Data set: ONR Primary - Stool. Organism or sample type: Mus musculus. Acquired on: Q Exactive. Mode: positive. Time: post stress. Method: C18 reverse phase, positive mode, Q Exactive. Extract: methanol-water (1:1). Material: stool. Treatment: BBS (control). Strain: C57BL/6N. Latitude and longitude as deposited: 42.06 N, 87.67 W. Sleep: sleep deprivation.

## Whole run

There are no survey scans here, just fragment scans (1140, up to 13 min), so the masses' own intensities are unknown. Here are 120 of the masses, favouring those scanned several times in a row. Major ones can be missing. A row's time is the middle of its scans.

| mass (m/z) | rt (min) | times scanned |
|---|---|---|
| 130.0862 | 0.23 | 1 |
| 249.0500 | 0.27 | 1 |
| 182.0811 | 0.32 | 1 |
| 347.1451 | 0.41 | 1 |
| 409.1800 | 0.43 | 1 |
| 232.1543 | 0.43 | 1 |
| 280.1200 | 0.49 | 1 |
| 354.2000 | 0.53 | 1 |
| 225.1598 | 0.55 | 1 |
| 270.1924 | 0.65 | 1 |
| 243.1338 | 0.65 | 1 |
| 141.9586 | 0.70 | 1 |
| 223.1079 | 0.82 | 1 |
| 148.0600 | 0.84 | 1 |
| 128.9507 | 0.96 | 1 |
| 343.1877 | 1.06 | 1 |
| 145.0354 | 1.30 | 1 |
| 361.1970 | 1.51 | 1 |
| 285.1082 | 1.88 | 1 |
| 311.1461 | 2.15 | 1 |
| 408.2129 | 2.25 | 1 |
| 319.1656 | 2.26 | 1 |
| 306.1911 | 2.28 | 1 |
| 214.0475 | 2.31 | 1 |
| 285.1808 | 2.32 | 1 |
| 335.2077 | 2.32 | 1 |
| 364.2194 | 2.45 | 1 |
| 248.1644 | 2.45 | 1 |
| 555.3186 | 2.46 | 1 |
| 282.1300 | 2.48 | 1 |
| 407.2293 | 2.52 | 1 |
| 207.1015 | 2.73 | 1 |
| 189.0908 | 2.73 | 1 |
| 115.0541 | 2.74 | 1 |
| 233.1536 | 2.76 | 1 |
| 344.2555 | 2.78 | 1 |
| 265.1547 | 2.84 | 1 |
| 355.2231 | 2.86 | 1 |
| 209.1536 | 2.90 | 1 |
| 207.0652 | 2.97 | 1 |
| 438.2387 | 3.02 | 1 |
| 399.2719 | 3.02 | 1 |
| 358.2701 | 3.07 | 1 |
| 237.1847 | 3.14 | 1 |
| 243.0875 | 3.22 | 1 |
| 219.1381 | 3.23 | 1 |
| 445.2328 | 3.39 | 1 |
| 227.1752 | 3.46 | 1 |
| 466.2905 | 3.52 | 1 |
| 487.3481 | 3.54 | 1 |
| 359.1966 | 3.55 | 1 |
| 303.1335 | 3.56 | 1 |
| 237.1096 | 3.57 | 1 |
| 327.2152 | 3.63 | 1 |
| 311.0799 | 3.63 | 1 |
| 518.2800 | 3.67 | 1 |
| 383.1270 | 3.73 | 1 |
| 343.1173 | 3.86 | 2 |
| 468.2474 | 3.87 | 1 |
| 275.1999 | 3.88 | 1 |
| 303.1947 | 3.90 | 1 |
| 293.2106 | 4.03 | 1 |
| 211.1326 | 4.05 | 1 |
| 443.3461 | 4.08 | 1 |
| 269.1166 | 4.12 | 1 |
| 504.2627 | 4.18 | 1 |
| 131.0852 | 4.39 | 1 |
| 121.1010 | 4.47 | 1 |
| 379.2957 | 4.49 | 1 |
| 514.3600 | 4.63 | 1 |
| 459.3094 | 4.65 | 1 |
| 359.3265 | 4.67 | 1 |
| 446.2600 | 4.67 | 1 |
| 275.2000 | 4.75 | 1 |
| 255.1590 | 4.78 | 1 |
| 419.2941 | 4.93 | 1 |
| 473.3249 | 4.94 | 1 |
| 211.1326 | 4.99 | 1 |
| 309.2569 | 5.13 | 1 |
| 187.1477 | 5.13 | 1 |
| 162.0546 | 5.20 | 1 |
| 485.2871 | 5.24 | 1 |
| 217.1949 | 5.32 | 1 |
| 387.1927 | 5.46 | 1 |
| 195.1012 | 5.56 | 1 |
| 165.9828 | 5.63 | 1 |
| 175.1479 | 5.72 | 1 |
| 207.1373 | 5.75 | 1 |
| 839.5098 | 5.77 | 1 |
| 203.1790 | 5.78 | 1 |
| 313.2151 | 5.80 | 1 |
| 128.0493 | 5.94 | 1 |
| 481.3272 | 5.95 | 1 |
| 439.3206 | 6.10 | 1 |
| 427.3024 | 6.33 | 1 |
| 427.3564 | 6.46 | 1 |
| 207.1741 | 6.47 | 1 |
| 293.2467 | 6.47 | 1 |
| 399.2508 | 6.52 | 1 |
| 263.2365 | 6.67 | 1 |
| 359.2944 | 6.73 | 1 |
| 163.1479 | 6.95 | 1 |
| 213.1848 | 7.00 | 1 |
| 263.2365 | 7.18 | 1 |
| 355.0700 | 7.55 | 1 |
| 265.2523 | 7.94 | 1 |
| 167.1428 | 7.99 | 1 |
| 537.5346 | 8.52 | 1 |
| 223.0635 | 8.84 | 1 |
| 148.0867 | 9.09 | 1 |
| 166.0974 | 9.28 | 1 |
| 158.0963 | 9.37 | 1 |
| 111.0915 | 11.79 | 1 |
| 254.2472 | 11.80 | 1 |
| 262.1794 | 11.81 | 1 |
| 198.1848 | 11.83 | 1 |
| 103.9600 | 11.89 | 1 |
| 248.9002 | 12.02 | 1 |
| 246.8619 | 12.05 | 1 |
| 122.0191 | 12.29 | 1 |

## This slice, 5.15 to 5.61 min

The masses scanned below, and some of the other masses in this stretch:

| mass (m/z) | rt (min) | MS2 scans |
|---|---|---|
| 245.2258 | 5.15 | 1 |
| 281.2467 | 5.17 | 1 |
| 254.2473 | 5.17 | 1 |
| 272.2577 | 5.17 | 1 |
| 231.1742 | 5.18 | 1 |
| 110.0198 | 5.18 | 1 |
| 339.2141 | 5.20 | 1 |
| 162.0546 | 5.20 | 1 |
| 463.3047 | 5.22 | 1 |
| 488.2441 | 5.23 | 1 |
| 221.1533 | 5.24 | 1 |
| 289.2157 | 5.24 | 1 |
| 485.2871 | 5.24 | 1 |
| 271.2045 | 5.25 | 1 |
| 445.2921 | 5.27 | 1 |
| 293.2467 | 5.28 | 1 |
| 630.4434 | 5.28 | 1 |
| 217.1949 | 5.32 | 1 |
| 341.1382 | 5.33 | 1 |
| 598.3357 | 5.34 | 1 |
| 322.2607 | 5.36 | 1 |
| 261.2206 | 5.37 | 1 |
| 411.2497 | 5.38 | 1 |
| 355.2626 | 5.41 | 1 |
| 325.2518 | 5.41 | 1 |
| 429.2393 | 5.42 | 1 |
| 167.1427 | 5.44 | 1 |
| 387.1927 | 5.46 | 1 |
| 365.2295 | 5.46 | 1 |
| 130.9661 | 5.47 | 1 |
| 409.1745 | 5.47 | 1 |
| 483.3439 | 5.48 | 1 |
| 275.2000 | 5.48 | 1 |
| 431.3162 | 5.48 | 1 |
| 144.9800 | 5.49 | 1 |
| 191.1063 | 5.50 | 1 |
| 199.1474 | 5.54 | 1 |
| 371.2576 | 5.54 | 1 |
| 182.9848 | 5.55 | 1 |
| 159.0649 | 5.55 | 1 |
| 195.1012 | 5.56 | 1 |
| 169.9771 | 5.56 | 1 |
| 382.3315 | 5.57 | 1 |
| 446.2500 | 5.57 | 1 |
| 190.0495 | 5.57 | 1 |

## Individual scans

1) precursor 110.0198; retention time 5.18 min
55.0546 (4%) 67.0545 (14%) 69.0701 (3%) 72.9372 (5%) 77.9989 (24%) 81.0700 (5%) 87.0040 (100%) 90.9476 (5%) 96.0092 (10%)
Unassigned.

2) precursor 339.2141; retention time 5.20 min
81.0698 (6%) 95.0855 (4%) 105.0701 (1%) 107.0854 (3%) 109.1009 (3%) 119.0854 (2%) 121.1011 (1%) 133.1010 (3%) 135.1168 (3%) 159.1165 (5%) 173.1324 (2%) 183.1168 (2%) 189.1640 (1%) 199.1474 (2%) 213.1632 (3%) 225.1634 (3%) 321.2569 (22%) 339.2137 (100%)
By mass alone: 173.1324 C13H17+, 159.1165 C12H15+, 135.1168 C10H15+, 133.1010 C10H13+, 121.1011 C9H13+, 119.0854 C9H11+, 109.1009 C8H13+, 107.0854 C8H11+, 105.0701 C8H9+, 95.0855 C7H11+, 81.0698 C6H9+.

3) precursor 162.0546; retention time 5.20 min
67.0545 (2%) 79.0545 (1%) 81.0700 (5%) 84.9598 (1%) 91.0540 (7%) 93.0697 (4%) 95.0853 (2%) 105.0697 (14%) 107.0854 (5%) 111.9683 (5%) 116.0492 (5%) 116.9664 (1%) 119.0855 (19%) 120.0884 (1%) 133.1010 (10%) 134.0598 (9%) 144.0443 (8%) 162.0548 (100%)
Likely formula C9H7NO2 ([M+H]+, ion C9H8NO2+).

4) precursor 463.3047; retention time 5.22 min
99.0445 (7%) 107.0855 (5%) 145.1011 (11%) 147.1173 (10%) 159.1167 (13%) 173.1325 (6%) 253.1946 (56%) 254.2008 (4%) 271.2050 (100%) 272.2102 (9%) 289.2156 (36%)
Likely formula C27H42O6 ([M+H]+, ion C27H43O6+).
Annotated peaks:
289.2156 = C19H29O2+
271.2050 = C19H27O+
253.1946 = C19H25+
173.1325 = C13H17+
159.1167 = C12H15+
147.1173 = C11H15+
145.1011 = C11H13+
107.0855 = C8H11+
99.0445 = C5H7O2+

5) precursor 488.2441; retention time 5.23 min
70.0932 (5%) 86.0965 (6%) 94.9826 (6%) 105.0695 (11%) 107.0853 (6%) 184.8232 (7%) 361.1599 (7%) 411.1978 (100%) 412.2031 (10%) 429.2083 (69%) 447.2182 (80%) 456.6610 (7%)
By mass alone: 107.0853 C8H11+, 105.0695 C8H9+, 86.0965 C5H12N+.

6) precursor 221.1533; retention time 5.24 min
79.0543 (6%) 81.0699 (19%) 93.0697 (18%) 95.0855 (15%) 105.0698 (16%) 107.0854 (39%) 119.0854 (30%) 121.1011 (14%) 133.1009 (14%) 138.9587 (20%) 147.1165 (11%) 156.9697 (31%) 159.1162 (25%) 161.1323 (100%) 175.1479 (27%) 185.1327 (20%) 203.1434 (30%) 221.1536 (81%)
Likely formula C14H20O2 ([M+H]+, ion C14H21O2+).
Annotated peaks:
221.1536 = precursor
203.1434 = C14H19O+ (loss of H2O)
185.1327 = C14H17+ (loss of 2 H2O)
175.1479 = C13H19+ (loss of CH2O2)
161.1323 = C12H17+ (loss of C2H4O2)
159.1162 = C12H15+ (loss of C2H6O2)
147.1165 = C11H15+ (loss of C3H6O2)
133.1009 = C10H13+ (loss of C4H8O2)
121.1011 = C9H13+
119.0854 = C9H11+
107.0854 = C8H11+
105.0698 = C8H9+
95.0855 = C7H11+
93.0697 = C7H9+
81.0699 = C6H9+
79.0543 = C6H7+

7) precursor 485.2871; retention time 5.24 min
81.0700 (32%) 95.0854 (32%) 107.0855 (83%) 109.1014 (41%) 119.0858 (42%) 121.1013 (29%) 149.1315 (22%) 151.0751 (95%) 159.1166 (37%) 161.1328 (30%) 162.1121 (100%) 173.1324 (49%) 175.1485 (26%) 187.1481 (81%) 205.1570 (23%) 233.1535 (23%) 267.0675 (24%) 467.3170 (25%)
Appears at about the same time as scan 4, and the two masses fit one molecule, C27H42O6, as [M+H]+ there and [M+Na]+ here. Without that clue: By mass alone: 173.1324 C13H17+, 161.1328 C12H17+, 159.1166 C12H15+, 121.1013 C9H13+, 119.0858 C9H11+, 109.1014 C8H13+, 107.0855 C8H11+, 95.0854 C7H11+, 81.0700 C6H9+.

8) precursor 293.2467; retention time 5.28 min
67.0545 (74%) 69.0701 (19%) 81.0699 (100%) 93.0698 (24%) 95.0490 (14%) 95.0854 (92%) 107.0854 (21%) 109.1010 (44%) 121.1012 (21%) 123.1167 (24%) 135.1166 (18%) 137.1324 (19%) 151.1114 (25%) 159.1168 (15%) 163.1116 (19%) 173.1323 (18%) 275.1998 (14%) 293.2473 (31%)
Tentatively the lipid FA 18:3 methyl ester (C19H32O2, [M+H]+).
Annotated peaks:
293.2473 = precursor
163.1116 = C11H15O+
159.1168 = C12H15+
151.1114 = C10H15O+
137.1324 = C10H17+
135.1166 = C10H15+
123.1167 = C9H15+
121.1012 = C9H13+
109.1010 = C8H13+
107.0854 = C8H11+
95.0854 = C7H11+
95.0490 = C6H7O+
93.0698 = C7H9+
81.0699 = C6H9+
69.0701 = C5H9+
67.0545 = C5H7+

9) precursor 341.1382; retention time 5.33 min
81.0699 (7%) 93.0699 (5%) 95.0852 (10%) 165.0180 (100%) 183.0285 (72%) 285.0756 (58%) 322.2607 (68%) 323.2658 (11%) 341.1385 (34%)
Likely 8-Prenylnaringenin, CC(C)=CCc1c(O)cc(O)c2c1OC(c1ccc(O)cc1)CC2=O or a close isomer (C20H20O5, [M+H]+).
Annotated peaks:
341.1385 = precursor
285.0756 = C16H13O5+ (loss of C4H8)
183.0285 = C8H7O5+
165.0180 = C8H5O4+
95.0852 = C7H11+
93.0699 = C7H9+
81.0699 = C6H9+
Ranked candidates:
0.36 8-Prenylnaringenin, CC(C)=CCc1c(O)cc(O)c2c1OC(c1ccc(O)cc1)CC2=O as [M+H]+
0.34 6-Prenylnaringenin, CC(C)=CCc1c(O)cc2c(c1O)C(=O)CC(c1ccc(O)cc1)O2 as [M+H]+
0.12 Desmethylxanthohumol, CC(C)=CCc1c(O)cc(O)c(C(=O)C=Cc2ccc(O)cc2)c1O as [M+H]+
0.03 CC(C)(O)CCc1c(O)cc(O)c2c1OC(c1ccc(O)cc1)CC2=O as [M+H-H2O]+
0.03 CC(C)=CCc1c(O)cc2c(c1O)C(=O)CC(c1cccc(O)c1)O2 as [M+H]+
0.12 something else

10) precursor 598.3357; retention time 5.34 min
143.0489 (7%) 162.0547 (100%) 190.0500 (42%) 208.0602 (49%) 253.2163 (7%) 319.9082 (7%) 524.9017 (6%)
Formula candidates: C34H48NO8+, score 0.55; C27H53NO11P+, score 0.18. Under C34H48NO8+: fragments: 253.2163 C16H29O2+, 208.0602 C10H10NO4+, 190.0500 C10H8NO3+, 162.0547 C9H8NO2+, 143.0489 C10H7O+.

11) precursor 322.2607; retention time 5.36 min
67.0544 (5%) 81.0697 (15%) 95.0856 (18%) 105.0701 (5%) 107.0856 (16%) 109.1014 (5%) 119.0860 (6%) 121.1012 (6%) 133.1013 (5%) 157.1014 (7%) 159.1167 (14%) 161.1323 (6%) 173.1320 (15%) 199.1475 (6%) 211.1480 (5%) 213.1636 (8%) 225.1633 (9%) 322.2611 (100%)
By mass alone: 121.1012 C9H13+, 119.0860 C9H11+, 109.1014 C8H13+, 107.0856 C8H11+, 105.0701 C8H9+, 95.0856 C7H11+, 81.0697 C6H9+, 67.0544 C5H7+.

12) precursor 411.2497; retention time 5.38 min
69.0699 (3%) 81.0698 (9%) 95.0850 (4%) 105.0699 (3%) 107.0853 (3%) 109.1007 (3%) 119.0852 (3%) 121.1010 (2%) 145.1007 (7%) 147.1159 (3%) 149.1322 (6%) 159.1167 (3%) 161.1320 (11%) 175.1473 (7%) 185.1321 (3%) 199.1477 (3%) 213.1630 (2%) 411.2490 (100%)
Best ion formula, uncertain: C24H36NaO4+.
Annotated peaks:
411.2490 = precursor
213.1630 = C16H21+
199.1477 = C15H19+
185.1321 = C14H17+
175.1473 = C13H19+
161.1320 = C12H17+
159.1167 = C12H15+
149.1322 = C11H17+
147.1159 = C11H15+
145.1007 = C11H13+
121.1010 = C9H13+
119.0852 = C9H11+
109.1007 = C8H13+
107.0853 = C8H11+
105.0699 = C8H9+
95.0850 = C7H11+
81.0698 = C6H9+
69.0699 = C5H9+

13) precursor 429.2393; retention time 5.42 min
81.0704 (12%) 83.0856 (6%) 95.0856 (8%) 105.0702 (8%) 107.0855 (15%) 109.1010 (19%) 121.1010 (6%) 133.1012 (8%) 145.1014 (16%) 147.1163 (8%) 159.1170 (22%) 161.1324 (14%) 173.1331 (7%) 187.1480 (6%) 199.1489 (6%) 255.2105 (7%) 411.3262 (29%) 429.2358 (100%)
By mass alone: 173.1331 C13H17+, 161.1324 C12H17+, 159.1170 C12H15+, 147.1163 C11H15+, 145.1014 C11H13+, 133.1012 C10H13+, 121.1010 C9H13+, 109.1010 C8H13+, 107.0855 C8H11+, 105.0702 C8H9+, 95.0856 C7H11+, 83.0856 C6H11+, 81.0704 C6H9+.

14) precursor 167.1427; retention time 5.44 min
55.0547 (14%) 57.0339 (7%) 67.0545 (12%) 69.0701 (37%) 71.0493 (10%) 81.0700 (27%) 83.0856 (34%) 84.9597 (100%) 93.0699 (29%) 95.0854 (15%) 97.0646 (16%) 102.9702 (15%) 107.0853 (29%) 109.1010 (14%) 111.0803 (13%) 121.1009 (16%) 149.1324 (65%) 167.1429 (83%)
The ion is C11H19O+.
Annotated peaks:
167.1429 = precursor
149.1324 = C11H17+ (loss of H2O)
121.1009 = C9H13+ (loss of C2H6O)
111.0803 = C7H11O+ (loss of C4H8)
109.1010 = C8H13+ (loss of C3H6O)
107.0853 = C8H11+ (loss of C3H8O)
97.0646 = C6H9O+ (loss of C5H10)
95.0854 = C7H11+ (loss of C4H8O)
93.0699 = C7H9+ (loss of C4H10O)
83.0856 = C6H11+ (loss of C5H8O)
81.0700 = C6H9+ (loss of C5H10O)
71.0493 = C4H7O+ (loss of C7H12)
69.0701 = C5H9+ (loss of C6H10O)
67.0545 = C5H7+
57.0339 = C3H5O+
55.0547 = C4H7+

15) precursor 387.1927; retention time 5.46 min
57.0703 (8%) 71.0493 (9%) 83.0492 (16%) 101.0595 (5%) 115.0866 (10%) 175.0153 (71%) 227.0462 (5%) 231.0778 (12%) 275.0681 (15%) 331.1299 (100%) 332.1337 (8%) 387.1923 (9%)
Best ion formula, uncertain: C21H27N2O5+.
Annotated peaks:
387.1923 = precursor
331.1299 = C17H19N2O5+ (loss of C4H8)
115.0866 = C5H11N2O+
101.0595 = C5H9O2+
83.0492 = C5H7O+
71.0493 = C4H7O+
57.0703 = C4H9+

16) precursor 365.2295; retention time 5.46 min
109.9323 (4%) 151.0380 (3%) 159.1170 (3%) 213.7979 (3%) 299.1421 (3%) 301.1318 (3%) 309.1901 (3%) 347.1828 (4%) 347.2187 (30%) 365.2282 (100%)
Best ion formula, uncertain: C19H34NaO5+.
Annotated peaks:
365.2282 = precursor
347.2187 = C19H32NaO4+ (loss of H2O)
159.1170 = C12H15+
151.0380 = C8H7O3+

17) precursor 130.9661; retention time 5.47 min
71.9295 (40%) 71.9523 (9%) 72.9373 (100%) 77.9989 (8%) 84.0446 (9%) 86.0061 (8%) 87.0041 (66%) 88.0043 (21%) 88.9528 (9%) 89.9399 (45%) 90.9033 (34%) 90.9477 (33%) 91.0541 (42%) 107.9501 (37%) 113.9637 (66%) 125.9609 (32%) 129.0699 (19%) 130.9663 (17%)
Likely inorganic or metal-containing ion.

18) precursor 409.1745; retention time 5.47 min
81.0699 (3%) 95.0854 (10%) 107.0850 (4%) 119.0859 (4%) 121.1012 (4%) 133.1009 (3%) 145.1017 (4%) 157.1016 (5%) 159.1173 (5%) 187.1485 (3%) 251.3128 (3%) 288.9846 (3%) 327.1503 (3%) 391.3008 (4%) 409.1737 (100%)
Best ion formula, uncertain: C21H26N2NaO5+. This ion alone may not settle the call.
Annotated peaks:
409.1737 = precursor
187.1485 = C14H19+
159.1173 = C12H15+
157.1016 = C12H13+
145.1017 = C11H13+
133.1009 = C10H13+
121.1012 = C9H13+
119.0859 = C9H11+
107.0850 = C8H11+
95.0854 = C7H11+
81.0699 = C6H9+

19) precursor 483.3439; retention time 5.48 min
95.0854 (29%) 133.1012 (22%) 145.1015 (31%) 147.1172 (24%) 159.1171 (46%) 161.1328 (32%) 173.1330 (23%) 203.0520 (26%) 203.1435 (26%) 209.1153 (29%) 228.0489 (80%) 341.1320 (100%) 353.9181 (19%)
Best ion formula, uncertain: C31H47O4+. This scan alone may not settle the call.

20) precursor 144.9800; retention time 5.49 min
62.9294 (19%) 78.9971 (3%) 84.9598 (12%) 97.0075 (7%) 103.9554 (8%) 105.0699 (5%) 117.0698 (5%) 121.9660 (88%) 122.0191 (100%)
Likely inorganic or metal-containing ion.

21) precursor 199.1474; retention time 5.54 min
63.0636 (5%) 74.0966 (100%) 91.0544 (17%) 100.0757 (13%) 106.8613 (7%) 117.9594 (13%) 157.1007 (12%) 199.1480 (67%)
Best ion formula, uncertain: C15H19+.

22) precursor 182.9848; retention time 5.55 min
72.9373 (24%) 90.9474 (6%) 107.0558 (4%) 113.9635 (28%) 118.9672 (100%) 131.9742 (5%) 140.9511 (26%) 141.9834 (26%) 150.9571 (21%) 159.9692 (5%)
Likely inorganic or metal-containing ion.

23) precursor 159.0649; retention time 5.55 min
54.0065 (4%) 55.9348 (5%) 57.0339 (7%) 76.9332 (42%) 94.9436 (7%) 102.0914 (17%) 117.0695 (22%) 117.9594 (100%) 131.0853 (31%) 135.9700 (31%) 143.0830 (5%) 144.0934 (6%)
Likely inorganic or metal-containing ion. This scan alone may not settle the call.

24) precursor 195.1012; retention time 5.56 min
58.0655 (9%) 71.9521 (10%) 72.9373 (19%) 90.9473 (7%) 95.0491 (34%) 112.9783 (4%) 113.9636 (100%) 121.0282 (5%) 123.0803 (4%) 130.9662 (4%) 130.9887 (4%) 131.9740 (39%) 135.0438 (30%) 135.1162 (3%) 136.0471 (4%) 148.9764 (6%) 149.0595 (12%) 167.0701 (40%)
Likely formula C11H14O3 ([M+H]+, ion C11H15O3+). Much of the strong signal is not assigned to this ion.

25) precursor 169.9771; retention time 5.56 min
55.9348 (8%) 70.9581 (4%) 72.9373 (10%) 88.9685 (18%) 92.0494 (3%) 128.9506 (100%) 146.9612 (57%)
Likely inorganic or metal-containing ion.

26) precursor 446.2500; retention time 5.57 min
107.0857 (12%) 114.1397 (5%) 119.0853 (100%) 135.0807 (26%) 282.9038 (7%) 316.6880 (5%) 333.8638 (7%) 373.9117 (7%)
Likely formula C25H32O6 ([M+NH4]+, ion C25H36NO6+).
Annotated peaks:
135.0807 = C9H11O+
119.0853 = C9H11+
107.0857 = C8H11+
Ranked candidates for C25H32O6 [M+NH4]+:
0.13 Cc1ccc(C2OC(C(O)CO)C3OC(c4ccc(C)c(C)c4)OC(C)C3O2)cc1C
0.09 Cc1ccc(C2OC3COC(c4ccc(C(C)C)cc4)OC3C(C(O)CO)O2)cc1C
0.05 Cc1ccc(C2OCC3OC(c4ccc(C(C)C)cc4)OC(C(O)CO)C3O2)cc1C
0.73 something else

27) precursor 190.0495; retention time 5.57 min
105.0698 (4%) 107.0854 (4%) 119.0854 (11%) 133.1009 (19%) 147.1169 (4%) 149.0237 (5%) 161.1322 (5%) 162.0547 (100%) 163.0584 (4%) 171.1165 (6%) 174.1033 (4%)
[M+H]+ of C10H7NO3; best candidate, uncertain: Kynurenic acid, O=C(O)c1cc(=O)c2ccccc2[nH]1.
Annotated peaks:
162.0547 = C9H8NO2+ (loss of CO)
149.0237 = C8H5O3+ (loss of C2H3N)
Ranked candidates for C10H7NO3 [M+H]+:
0.56 Kynurenic acid, O=C(O)c1cc(=O)c2ccccc2[nH]1
0.44 something else

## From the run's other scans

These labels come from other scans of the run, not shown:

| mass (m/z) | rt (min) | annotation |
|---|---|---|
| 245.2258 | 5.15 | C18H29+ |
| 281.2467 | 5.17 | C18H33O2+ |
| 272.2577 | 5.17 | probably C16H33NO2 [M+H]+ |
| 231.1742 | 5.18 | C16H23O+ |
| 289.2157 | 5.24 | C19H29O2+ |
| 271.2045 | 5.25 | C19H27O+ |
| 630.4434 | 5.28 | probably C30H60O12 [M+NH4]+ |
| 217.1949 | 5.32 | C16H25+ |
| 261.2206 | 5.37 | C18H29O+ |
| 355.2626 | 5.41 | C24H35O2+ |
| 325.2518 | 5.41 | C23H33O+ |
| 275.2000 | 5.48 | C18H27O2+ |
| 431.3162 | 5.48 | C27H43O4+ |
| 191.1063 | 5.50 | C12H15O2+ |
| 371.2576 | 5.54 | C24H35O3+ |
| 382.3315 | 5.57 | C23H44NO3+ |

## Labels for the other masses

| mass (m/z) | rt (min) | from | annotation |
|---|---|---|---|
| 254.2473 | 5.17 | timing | probably [M+H-H2O]+ of the molecule that gives 272.2577 (C16H33NO2) |
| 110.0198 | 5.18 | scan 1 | not assigned |
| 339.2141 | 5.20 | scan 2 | not assigned |
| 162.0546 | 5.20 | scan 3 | probably C9H7NO2 [M+H]+ |
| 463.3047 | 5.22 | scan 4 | probably C27H42O6 [M+H]+ |
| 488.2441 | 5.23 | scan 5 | not assigned |
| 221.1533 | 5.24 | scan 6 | probably C14H20O2 [M+H]+ |
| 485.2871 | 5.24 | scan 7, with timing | probably [M+Na]+ of the molecule that gives 463.3047 (C27H42O6) |
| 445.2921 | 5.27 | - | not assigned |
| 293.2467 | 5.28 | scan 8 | tentatively FA 18:3 methyl ester, C19H32O2 [M+H]+ |
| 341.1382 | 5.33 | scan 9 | likely 8-Prenylnaringenin or an isomer, C20H20O5 [M+H]+ |
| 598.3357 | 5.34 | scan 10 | not assigned |
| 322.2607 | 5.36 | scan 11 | not assigned |
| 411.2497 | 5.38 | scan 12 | tentatively C24H36NaO4+ |
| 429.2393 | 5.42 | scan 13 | not assigned |
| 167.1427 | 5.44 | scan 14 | C11H19O+ |
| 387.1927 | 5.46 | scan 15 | tentatively C21H27N2O5+ |
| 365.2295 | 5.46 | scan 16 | tentatively C19H34NaO5+ |
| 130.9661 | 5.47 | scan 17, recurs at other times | probably an inorganic or metal-containing ion (perhaps background, or a peak's tail) |
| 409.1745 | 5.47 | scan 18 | tentatively C21H26N2NaO5+ |
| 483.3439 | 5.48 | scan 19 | tentatively C31H47O4+ |
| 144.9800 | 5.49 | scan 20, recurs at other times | probably an inorganic or metal-containing ion (perhaps background, or a peak's tail) |
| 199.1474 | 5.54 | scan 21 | tentatively C15H19+ |
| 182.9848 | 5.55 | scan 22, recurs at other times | probably an inorganic or metal-containing ion (perhaps background, or a peak's tail) |
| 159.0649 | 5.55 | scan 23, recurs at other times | probably an inorganic or metal-containing ion (perhaps background, or a peak's tail) |
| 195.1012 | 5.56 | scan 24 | probably C11H14O3 [M+H]+ (the spectrum may be mixed) |
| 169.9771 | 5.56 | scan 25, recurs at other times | probably an inorganic or metal-containing ion (perhaps background, or a peak's tail) |
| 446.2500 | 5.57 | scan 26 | probably C25H32O6 [M+NH4]+ |
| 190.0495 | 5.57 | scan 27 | tentatively Kynurenic acid, C10H7NO3 [M+H]+ |

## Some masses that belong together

- At 5.17 min, 2 masses probably come from one molecule, C16H33NO2: 272.2577 [M+H]+ and 254.2473 [M+H-H2O]+.
- At 5.22 min, 2 masses probably come from one molecule, C27H42O6: 463.3047 [M+H]+ and 485.2871 [M+Na]+.